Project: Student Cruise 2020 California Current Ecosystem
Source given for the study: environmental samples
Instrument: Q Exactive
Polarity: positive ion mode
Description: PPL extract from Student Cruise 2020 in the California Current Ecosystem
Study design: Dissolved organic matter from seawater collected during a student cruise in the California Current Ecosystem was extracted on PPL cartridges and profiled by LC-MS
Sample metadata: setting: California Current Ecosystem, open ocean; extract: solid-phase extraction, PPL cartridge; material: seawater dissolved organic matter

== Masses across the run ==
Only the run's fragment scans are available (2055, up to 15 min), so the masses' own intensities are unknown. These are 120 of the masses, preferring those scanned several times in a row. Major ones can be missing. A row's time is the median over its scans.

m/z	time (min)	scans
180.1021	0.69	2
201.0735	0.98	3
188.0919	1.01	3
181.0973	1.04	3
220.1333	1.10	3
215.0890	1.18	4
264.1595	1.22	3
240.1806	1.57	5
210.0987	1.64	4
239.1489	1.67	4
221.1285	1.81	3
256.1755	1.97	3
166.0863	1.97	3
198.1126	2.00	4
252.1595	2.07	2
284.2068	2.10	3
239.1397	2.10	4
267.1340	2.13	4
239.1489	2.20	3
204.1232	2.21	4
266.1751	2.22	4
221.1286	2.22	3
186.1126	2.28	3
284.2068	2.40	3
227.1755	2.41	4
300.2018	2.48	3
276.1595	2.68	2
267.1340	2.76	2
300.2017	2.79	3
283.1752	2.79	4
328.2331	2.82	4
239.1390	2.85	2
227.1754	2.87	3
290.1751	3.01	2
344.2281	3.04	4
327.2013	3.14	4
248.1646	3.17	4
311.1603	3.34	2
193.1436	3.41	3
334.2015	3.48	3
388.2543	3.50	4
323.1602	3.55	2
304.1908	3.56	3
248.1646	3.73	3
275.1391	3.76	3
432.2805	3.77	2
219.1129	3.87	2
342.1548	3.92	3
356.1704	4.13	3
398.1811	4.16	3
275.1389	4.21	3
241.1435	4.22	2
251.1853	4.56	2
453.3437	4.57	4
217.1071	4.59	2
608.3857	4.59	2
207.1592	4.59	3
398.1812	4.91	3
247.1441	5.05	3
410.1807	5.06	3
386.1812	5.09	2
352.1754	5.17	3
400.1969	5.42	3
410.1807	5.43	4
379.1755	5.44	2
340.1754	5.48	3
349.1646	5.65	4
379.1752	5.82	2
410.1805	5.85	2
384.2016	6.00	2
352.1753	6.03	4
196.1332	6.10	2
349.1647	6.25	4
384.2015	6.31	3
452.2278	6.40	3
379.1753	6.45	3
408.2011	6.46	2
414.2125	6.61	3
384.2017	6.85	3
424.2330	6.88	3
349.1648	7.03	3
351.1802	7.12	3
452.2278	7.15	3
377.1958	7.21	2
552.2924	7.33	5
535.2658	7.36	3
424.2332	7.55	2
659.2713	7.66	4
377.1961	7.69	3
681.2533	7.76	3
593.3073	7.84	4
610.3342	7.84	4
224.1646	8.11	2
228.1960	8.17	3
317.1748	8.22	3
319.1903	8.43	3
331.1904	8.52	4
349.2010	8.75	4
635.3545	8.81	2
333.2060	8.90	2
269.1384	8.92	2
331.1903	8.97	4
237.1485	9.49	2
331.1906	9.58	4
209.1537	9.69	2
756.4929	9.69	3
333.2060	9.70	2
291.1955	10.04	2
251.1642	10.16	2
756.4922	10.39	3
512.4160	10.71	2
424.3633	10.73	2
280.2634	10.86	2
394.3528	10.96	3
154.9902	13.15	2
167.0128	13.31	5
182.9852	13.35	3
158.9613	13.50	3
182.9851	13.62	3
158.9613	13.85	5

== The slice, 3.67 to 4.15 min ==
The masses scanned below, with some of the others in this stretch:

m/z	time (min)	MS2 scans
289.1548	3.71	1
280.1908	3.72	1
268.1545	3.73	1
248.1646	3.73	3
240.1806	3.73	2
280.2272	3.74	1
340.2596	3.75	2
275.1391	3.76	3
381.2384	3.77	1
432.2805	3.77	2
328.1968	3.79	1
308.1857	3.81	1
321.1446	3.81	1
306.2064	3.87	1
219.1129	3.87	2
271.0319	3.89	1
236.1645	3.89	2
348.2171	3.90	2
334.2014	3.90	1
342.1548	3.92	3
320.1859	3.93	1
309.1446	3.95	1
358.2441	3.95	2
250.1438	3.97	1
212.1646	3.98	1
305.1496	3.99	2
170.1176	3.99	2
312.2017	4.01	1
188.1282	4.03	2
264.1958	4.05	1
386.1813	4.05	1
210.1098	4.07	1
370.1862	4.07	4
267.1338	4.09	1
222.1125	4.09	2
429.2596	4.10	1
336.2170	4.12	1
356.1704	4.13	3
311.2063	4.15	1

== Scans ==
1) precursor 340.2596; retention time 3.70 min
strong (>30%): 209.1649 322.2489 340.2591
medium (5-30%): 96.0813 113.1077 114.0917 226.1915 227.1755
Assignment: Likely O=C1CCCCCNC(=O)CCCCCNC(=O)CCCCCN1 (C18H33N3O3, [M+H]+). Likely class: Lactams.
Structure candidates for C18H33N3O3 [M+H]+, most likely first:
  O=C1CCCCCNC(=O)CCCCCNC(=O)CCCCCN1 0.75
  other 0.25
Peaks:
  96.0813 C6H10N+
  113.1077 C6H13N2+
  114.0917 C6H12NO+
  209.1649 C12H21N2O+
  226.1915 C12H24N3O+
  227.1755 C12H23N2O2+
  322.2489 C18H32N3O2+ (H2O lost)
  340.2591 precursor

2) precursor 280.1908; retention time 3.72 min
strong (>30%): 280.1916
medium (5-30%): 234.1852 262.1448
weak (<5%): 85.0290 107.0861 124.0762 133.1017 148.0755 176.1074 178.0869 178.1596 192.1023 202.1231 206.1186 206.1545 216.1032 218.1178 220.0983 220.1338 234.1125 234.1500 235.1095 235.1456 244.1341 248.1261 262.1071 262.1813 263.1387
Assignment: Ion formula C16H26NO3+; adduct and structure open.
Peaks:
  85.0290 C4H5O2+
  107.0861 C8H11+
  124.0762 C7H10NO+
  148.0755 C9H10NO+
  176.1074 C11H14NO+
  178.0869 C10H12NO2+
  178.1596 C12H20N+
  192.1023 C11H14NO2+ (C5H12O lost)
  202.1231 C13H16NO+
  206.1186 C12H16NO2+ (C4H10O lost)
  206.1545 C13H20NO+ (C3H6O2 lost)
  218.1178 C13H16NO2+
  220.1338 C13H18NO2+ (C3H8O lost)
  234.1500 C14H20NO2+ (C2H6O lost)
  234.1852 C15H24NO+ (CH2O2 lost)
  262.1813 C16H24NO2+ (H2O lost)
  280.1916 precursor

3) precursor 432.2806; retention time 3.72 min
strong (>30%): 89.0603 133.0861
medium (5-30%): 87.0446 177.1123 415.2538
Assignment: Likely Nonaethylene glycol, OCCOCCOCCOCCOCCOCCOCCOCCOCCO (C18H38O10, [M+NH4]+). Likely class: Organooxygen compounds.
Structure candidates for C18H38O10 [M+NH4]+, most likely first:
  Nonaethylene glycol, OCCOCCOCCOCCOCCOCCOCCOCCOCCO 0.88
  other 0.12
Peaks:
  87.0446 C4H7O2+
  89.0603 C4H9O2+
  177.1123 C8H17O4+
  415.2538 C18H39O10+ (NH3 lost)

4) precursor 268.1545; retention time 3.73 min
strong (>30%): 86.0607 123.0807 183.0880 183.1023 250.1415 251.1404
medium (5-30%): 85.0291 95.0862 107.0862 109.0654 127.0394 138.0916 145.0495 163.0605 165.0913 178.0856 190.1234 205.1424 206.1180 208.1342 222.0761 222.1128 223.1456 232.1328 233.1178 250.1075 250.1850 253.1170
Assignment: Neutral losses: H2O + NH3 to 233.1178, C2H6O to 222.1128, C2H4O2 to 208.1342. Fragments with one fitting formula: 138.0916 C8H12NO+, 127.0394 C6H7O3+, 109.0654 C7H9O+, 107.0862 C8H11+, 95.0862 C7H11+, 86.0607 C4H8NO+, 85.0291 C4H5O2+. No formula scored well. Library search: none.

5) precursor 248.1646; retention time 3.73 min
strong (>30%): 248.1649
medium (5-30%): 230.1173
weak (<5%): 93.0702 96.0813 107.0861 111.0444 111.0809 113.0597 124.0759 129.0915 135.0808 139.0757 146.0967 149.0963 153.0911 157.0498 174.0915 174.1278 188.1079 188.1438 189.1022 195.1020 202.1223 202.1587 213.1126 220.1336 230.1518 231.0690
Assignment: Best ion formula, uncertain: C15H22NO2+.

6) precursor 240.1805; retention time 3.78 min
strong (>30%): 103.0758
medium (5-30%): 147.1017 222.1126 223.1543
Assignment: Tetraglyme, COCCOCCOCCOCCOC; C10H22O5, [M+NH4]+. No standard was run. Likely class: Organooxygen compounds.
Structure candidates for C10H22O5 [M+NH4]+, most likely first:
  Tetraglyme, COCCOCCOCCOCCOC 0.93
  other 0.07
Peaks:
  103.0758 C5H11O2+
  147.1017 C7H15O3+
  223.1543 C10H23O5+ (NH3 lost)

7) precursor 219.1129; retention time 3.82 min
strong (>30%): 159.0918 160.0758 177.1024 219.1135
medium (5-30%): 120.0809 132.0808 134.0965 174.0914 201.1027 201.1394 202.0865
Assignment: Ion formula C12H15N2O2+; adduct and structure open. Likely class: Indoles and derivatives.
Peaks:
  120.0809 C8H10N+ (C4H5NO2 lost)
  132.0808 C9H10N+ (C3H5NO2 lost)
  134.0965 C9H12N+ (C3H3NO2 lost)
  159.0918 C10H11N2+ (C2H4O2 lost)
  160.0758 C10H10NO+ (C2H5NO lost)
  174.0914 C11H12NO+ (CH3NO lost)
  177.1024 C10H13N2O+ (C2H2O lost)
  201.1027 C12H13N2O+ (H2O lost)
  202.0865 C12H12NO2+ (NH3 lost)
  219.1135 precursor

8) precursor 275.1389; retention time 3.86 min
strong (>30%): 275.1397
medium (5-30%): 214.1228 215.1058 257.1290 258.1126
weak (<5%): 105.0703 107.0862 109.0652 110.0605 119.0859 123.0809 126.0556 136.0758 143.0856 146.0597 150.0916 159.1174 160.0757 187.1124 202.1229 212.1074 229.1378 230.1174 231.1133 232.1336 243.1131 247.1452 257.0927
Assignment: Ion formula C15H19N2O3+; adduct and structure open.
Peaks:
  105.0703 C8H9+
  107.0862 C8H11+
  109.0652 C7H9O+
  110.0605 C6H8NO+
  119.0859 C9H11+
  126.0556 C6H8NO2+
  136.0758 C8H10NO+
  143.0856 C11H11+
  146.0597 C9H8NO+
  150.0916 C9H12NO+
  160.0757 C10H10NO+
  187.1124 C13H15O+ (C2H4N2O2 lost)
  202.1229 C13H16NO+ (C2H3NO2 lost)
  212.1074 C14H14NO+ (CH5NO2 lost)
  214.1228 C14H16NO+ (CH3NO2 lost)
  230.1174 C14H16NO2+ (CH3NO lost)
  231.1133 C13H15N2O2+ (C2H4O lost)
  232.1336 C14H18NO2+ (HNCO lost)
  243.1131 C14H15N2O2+ (CH4O lost)
  247.1452 C14H19N2O2+ (CO lost)
  257.1290 C15H17N2O2+ (H2O lost)
  258.1126 C15H16NO3+ (NH3 lost)
  275.1397 precursor

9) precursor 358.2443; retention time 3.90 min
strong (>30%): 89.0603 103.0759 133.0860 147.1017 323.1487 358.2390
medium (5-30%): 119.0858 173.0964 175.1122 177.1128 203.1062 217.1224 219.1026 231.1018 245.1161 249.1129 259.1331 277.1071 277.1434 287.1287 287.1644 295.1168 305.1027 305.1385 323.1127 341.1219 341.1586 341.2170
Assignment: Tentatively COCCOCCOCCOCCOCCOCCOCCO or a related isomer (C15H32O8, [M+NH4]+).
Structure candidates for C15H32O8 [M+NH4]+, most likely first:
  COCCOCCOCCOCCOCCOCCOCCO 0.40
  other 0.60
Peaks:
  89.0603 C4H9O2+
  103.0759 C5H11O2+
  119.0858 C9H11+
  147.1017 C7H15O3+
  173.0964 C12H13O+
  175.1122 C12H15O+
  177.1128 C8H17O4+
  341.2170 C15H33O8+ (NH3 lost)

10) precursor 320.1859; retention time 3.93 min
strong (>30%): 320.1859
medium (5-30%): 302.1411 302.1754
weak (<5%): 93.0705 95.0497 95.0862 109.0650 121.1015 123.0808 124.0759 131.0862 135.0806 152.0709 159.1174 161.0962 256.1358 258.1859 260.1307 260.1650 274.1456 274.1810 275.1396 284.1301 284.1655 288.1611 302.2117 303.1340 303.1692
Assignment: Ion formula C18H26NO4+; adduct and structure open.
Peaks:
  93.0705 C7H9+
  95.0497 C6H7O+
  95.0862 C7H11+
  109.0650 C7H9O+
  124.0759 C7H10NO+
  131.0862 C10H11+
  135.0806 C9H11O+
  152.0709 C8H10NO2+
  161.0962 C11H13O+
  258.1859 C17H24NO+ (CH2O3 lost)
  260.1650 C16H22NO2+ (C2H4O2 lost)
  274.1456 C16H20NO3+ (C2H6O lost)
  274.1810 C17H24NO2+ (CH2O2 lost)
  284.1655 C18H22NO2+ (2 H2O lost)
  288.1611 C17H22NO3+ (CH4O lost)
  302.1754 C18H24NO3+ (H2O lost)
  320.1859 precursor

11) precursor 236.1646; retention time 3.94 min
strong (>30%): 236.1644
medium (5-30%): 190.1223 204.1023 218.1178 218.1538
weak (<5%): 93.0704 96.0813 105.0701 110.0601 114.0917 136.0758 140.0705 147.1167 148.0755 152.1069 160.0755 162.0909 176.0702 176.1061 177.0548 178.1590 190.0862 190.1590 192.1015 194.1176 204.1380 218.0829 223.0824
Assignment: Ion formula C14H22NO2+; adduct and structure open. This scan alone may not settle the call.
Peaks:
  93.0704 C7H9+
  96.0813 C6H10N+
  105.0701 C8H9+
  110.0601 C6H8NO+
  114.0917 C6H12NO+
  136.0758 C8H10NO+
  140.0705 C7H10NO2+ (C7H12 lost)
  147.1167 C11H15+ (C3H7NO2 lost)
  148.0755 C9H10NO+ (C5H12O lost)
  152.1069 C9H14NO+ (C5H8O lost)
  162.0909 C10H12NO+ (C4H10O lost)
  178.1590 C12H20N+ (C2H2O2 lost)
  190.1223 C12H16NO+ (C2H6O lost)
  190.1590 C13H20N+ (CH2O2 lost)
  194.1176 C11H16NO2+ (C3H6 lost)
  204.1380 C13H18NO+ (CH4O lost)
  218.1538 C14H20NO+ (H2O lost)
  236.1644 precursor

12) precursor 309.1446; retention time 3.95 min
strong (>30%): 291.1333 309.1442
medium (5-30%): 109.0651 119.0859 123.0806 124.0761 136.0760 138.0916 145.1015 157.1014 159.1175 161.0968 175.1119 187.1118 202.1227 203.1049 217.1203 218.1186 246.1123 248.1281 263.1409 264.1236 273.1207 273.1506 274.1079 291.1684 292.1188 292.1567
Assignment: Ion formula C15H21N2O5+; adduct and structure open.
Peaks:
  109.0651 C7H9O+
  119.0859 C9H11+
  124.0761 C7H10NO+
  136.0760 C8H10NO+
  138.0916 C8H12NO+
  157.1014 C12H13+
  161.0968 C11H13O+
  175.1119 C12H15O+
  187.1118 C13H15O+
  202.1227 C13H16NO+
  218.1186 C13H16NO2+ (C2H5NO3 lost)
  246.1123 C14H16NO3+ (CH5NO2 lost)
  248.1281 C14H18NO3+ (CH3NO2 lost)
  264.1236 C14H18NO4+ (CH3NO lost)
  274.1079 C15H16NO4+ (H2O + NH3 lost)
  292.1188 C15H18NO5+ (NH3 lost)
  309.1442 precursor

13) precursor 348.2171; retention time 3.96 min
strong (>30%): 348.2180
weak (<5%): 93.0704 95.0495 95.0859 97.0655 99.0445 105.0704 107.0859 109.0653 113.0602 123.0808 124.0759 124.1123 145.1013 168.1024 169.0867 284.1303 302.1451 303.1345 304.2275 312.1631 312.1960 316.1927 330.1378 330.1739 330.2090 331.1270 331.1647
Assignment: Ion formula C20H30NO4+; adduct and structure open.
Structure candidates for C20H29NO4 [M+H]+, most likely first:
  CON=C1CC2C3CCC(=O)C3(CO)CCC2C2(C)CCC(=O)CC12 0.05
  CON=C1CC2C3C(O)CC(=O)C3(C)CCC2C2(C)CCC(=O)CC12 0.05
  CON=C1CC2C3CCC(=O)C3(C)CCC2C2(C)CCC(=O)CC12O 0.04
  CON=C1CC2C3CCC(=O)C3(C)CCC2C2(C)CC(O)C(=O)CC12 0.04
  other 0.82
Peaks:
  93.0704 C7H9+
  95.0495 C6H7O+
  95.0859 C7H11+
  97.0655 C6H9O+
  99.0445 C5H7O2+
  105.0704 C8H9+
  107.0859 C8H11+
  109.0653 C7H9O+
  113.0602 C6H9O2+
  124.0759 C7H10NO+
  124.1123 C8H14N+
  168.1024 C9H14NO2+
  169.0867 C9H13O3+
  304.2275 C19H30NO2+ (CO2 lost)
  312.1960 C20H26NO2+ (2 H2O lost)
  316.1927 C19H26NO3+ (CH4O lost)
  348.2180 precursor

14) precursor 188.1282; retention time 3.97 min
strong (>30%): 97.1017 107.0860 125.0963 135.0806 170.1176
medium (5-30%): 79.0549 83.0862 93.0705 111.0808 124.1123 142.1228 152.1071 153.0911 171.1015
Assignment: Tentatively 9-amino-9-oxononanoic acid, NC(=O)CCCCCCCC(=O)O (C9H17NO3, [M+H]+). Likely class: Fatty Acyls.
Structure candidates for C9H17NO3 [M+H]+, most likely first:
  9-amino-9-oxononanoic acid, NC(=O)CCCCCCCC(=O)O 0.53
  8-amino-7-oxononanoic acid, CC(N)C(=O)CCCCCC(=O)O 0.07
  8-amino-2-methyl-8-oxooctanoic acid, CC(CCCCCC(N)=O)C(=O)O 0.05
  other 0.35
Peaks:
  79.0549 C6H7+
  83.0862 C6H11+
  93.0705 C7H9+
  97.1017 C7H13+ (C2H5NO3 lost)
  107.0860 C8H11+
  111.0808 C7H11O+ (C2H7NO2 lost)
  124.1123 C8H14N+ (CH2O2 + H2O lost)
  125.0963 C8H13O+ (CH5NO2 lost)
  135.0806 C9H11O+ (2 H2O + NH3 lost)
  142.1228 C8H16NO+ (CH2O2 lost)
  152.1071 C9H14NO+ (2 H2O lost)
  153.0911 C9H13O2+ (H2O + NH3 lost)
  170.1176 C9H16NO2+ (H2O lost)
  171.1015 C9H15O3+ (NH3 lost)

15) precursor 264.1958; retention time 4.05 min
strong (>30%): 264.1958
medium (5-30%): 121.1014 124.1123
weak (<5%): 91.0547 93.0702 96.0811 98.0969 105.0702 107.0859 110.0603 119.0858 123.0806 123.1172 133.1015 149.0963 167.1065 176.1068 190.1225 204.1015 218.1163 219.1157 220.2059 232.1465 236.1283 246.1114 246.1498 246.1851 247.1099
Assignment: Ion formula C16H26NO2+; adduct and structure open.
Peaks:
  91.0547 C7H7+
  93.0702 C7H9+
  96.0811 C6H10N+
  98.0969 C6H12N+
  105.0702 C8H9+
  107.0859 C8H11+
  110.0603 C6H8NO+
  119.0858 C9H11+
  123.1172 C9H15+
  124.1123 C8H14N+
  149.0963 C10H13O+
  167.1065 C10H15O2+ (C6H11N lost)
  176.1068 C11H14NO+ (C5H12O lost)
  190.1225 C12H16NO+ (C4H10O lost)
  220.2059 C15H26N+ (CO2 lost)
  232.1465 C15H20O2+•
  246.1851 C16H24NO+ (H2O lost)
  264.1958 precursor

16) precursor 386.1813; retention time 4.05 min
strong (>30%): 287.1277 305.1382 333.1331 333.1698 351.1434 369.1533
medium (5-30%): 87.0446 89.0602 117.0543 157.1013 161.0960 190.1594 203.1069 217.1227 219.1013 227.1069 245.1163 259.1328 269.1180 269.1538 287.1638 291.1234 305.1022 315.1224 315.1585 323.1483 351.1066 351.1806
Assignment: C18H28NO8+; most likely C18H24O8 as [M+NH4]+. No structure assigned.

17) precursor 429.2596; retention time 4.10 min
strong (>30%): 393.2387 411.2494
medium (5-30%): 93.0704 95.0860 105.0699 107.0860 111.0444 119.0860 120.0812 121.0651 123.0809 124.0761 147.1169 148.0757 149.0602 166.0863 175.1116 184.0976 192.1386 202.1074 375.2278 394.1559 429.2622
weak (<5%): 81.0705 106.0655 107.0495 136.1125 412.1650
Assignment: C21H37N2O7+; most likely C21H36N2O7 as [M+H]+. No structure assigned.
Peaks:
  81.0705 C6H9+
  93.0704 C7H9+
  95.0860 C7H11+
  105.0699 C8H9+
  106.0655 C7H8N+
  107.0495 C7H7O+
  107.0860 C8H11+
  111.0444 C6H7O2+
  119.0860 C9H11+
  120.0812 C8H10N+
  121.0651 C8H9O+
  124.0761 C7H10NO+
  136.1125 C9H14N+
  147.1169 C11H15+
  148.0757 C9H10NO+
  149.0602 C9H9O2+
  166.0863 C9H12NO2+
  175.1116 C12H15O+
  184.0976 C9H14NO3+
  192.1386 C12H18NO+
  202.1074 C9H16NO4+
  375.2278 C21H31N2O4+ (3 H2O lost)
  393.2387 C21H33N2O5+ (2 H2O lost)
  411.2494 C21H35N2O6+ (H2O lost)
  429.2622 precursor

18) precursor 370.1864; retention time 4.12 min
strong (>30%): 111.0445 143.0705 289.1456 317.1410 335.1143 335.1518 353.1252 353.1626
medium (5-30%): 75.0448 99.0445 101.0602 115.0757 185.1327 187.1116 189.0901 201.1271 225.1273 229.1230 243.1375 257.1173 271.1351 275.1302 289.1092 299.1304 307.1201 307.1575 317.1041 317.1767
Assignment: Ion formula C18H28NO7+; adduct and structure open. This scan alone may not settle the call.

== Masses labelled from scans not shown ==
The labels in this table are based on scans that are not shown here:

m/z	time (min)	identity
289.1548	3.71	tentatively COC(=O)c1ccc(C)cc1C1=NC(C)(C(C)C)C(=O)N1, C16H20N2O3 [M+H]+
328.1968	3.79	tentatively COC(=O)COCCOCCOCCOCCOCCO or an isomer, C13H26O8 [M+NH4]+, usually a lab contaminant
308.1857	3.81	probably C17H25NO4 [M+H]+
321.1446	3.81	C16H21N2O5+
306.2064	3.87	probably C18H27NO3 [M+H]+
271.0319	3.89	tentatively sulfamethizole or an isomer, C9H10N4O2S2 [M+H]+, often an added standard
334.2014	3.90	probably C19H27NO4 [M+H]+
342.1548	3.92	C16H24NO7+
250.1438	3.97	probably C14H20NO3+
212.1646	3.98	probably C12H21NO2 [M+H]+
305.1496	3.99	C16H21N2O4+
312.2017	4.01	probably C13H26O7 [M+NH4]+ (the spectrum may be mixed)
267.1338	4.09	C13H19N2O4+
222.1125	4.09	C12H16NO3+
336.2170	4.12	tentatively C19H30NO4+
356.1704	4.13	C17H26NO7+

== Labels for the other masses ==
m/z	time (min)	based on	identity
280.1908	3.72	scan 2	C16H26NO3+
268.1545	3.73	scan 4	not assigned
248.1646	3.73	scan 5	tentatively C15H22NO2+
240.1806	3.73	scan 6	Tetraglyme, C10H22O5 [M+NH4]+, usually a lab contaminant
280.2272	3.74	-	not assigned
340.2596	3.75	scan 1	likely O=C1CCCCCNC(=O)CCCCCNC(=O)CCCCCN1, C18H33N3O3 [M+H]+, usually a lab contaminant
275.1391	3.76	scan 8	C15H19N2O3+
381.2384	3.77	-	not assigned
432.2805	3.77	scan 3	likely Nonaethylene glycol, C18H38O10 [M+NH4]+, usually a lab contaminant
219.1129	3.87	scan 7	C12H15N2O2+
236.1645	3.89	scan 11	probably C14H22NO2+
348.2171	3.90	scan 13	C20H30NO4+
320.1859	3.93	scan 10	C18H26NO4+
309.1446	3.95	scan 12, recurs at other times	C15H21N2O5+ (perhaps background, or a peak's tail)
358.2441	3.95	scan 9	tentatively COCCOCCOCCOCCOCCOCCOCCO or an isomer, C15H32O8 [M+NH4]+, usually a lab contaminant
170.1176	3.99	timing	probably [M+H-H2O]+ of the molecule that gives 188.1282 (tentatively 9-amino-9-oxononanoic acid)
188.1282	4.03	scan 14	tentatively 9-amino-9-oxononanoic acid, C9H17NO3 [M+H]+
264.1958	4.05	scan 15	C16H26NO2+
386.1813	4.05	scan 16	probably C18H24O8 [M+NH4]+
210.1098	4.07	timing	probably [M+Na]+ of the molecule that gives 188.1282 (tentatively 9-amino-9-oxononanoic acid)
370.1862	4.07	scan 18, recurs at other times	probably C18H28NO7+ (perhaps background, or a peak's tail)
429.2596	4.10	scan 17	probably C21H36N2O7 [M+H]+
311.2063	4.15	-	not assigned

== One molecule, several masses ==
- At 4.03 min, 3 masses probably come from one molecule, tentatively 9-amino-9-oxononanoic acid (C9H17NO3): 188.1282 [M+H]+, 210.1098 [M+Na]+ and 170.1176 [M+H-H2O]+.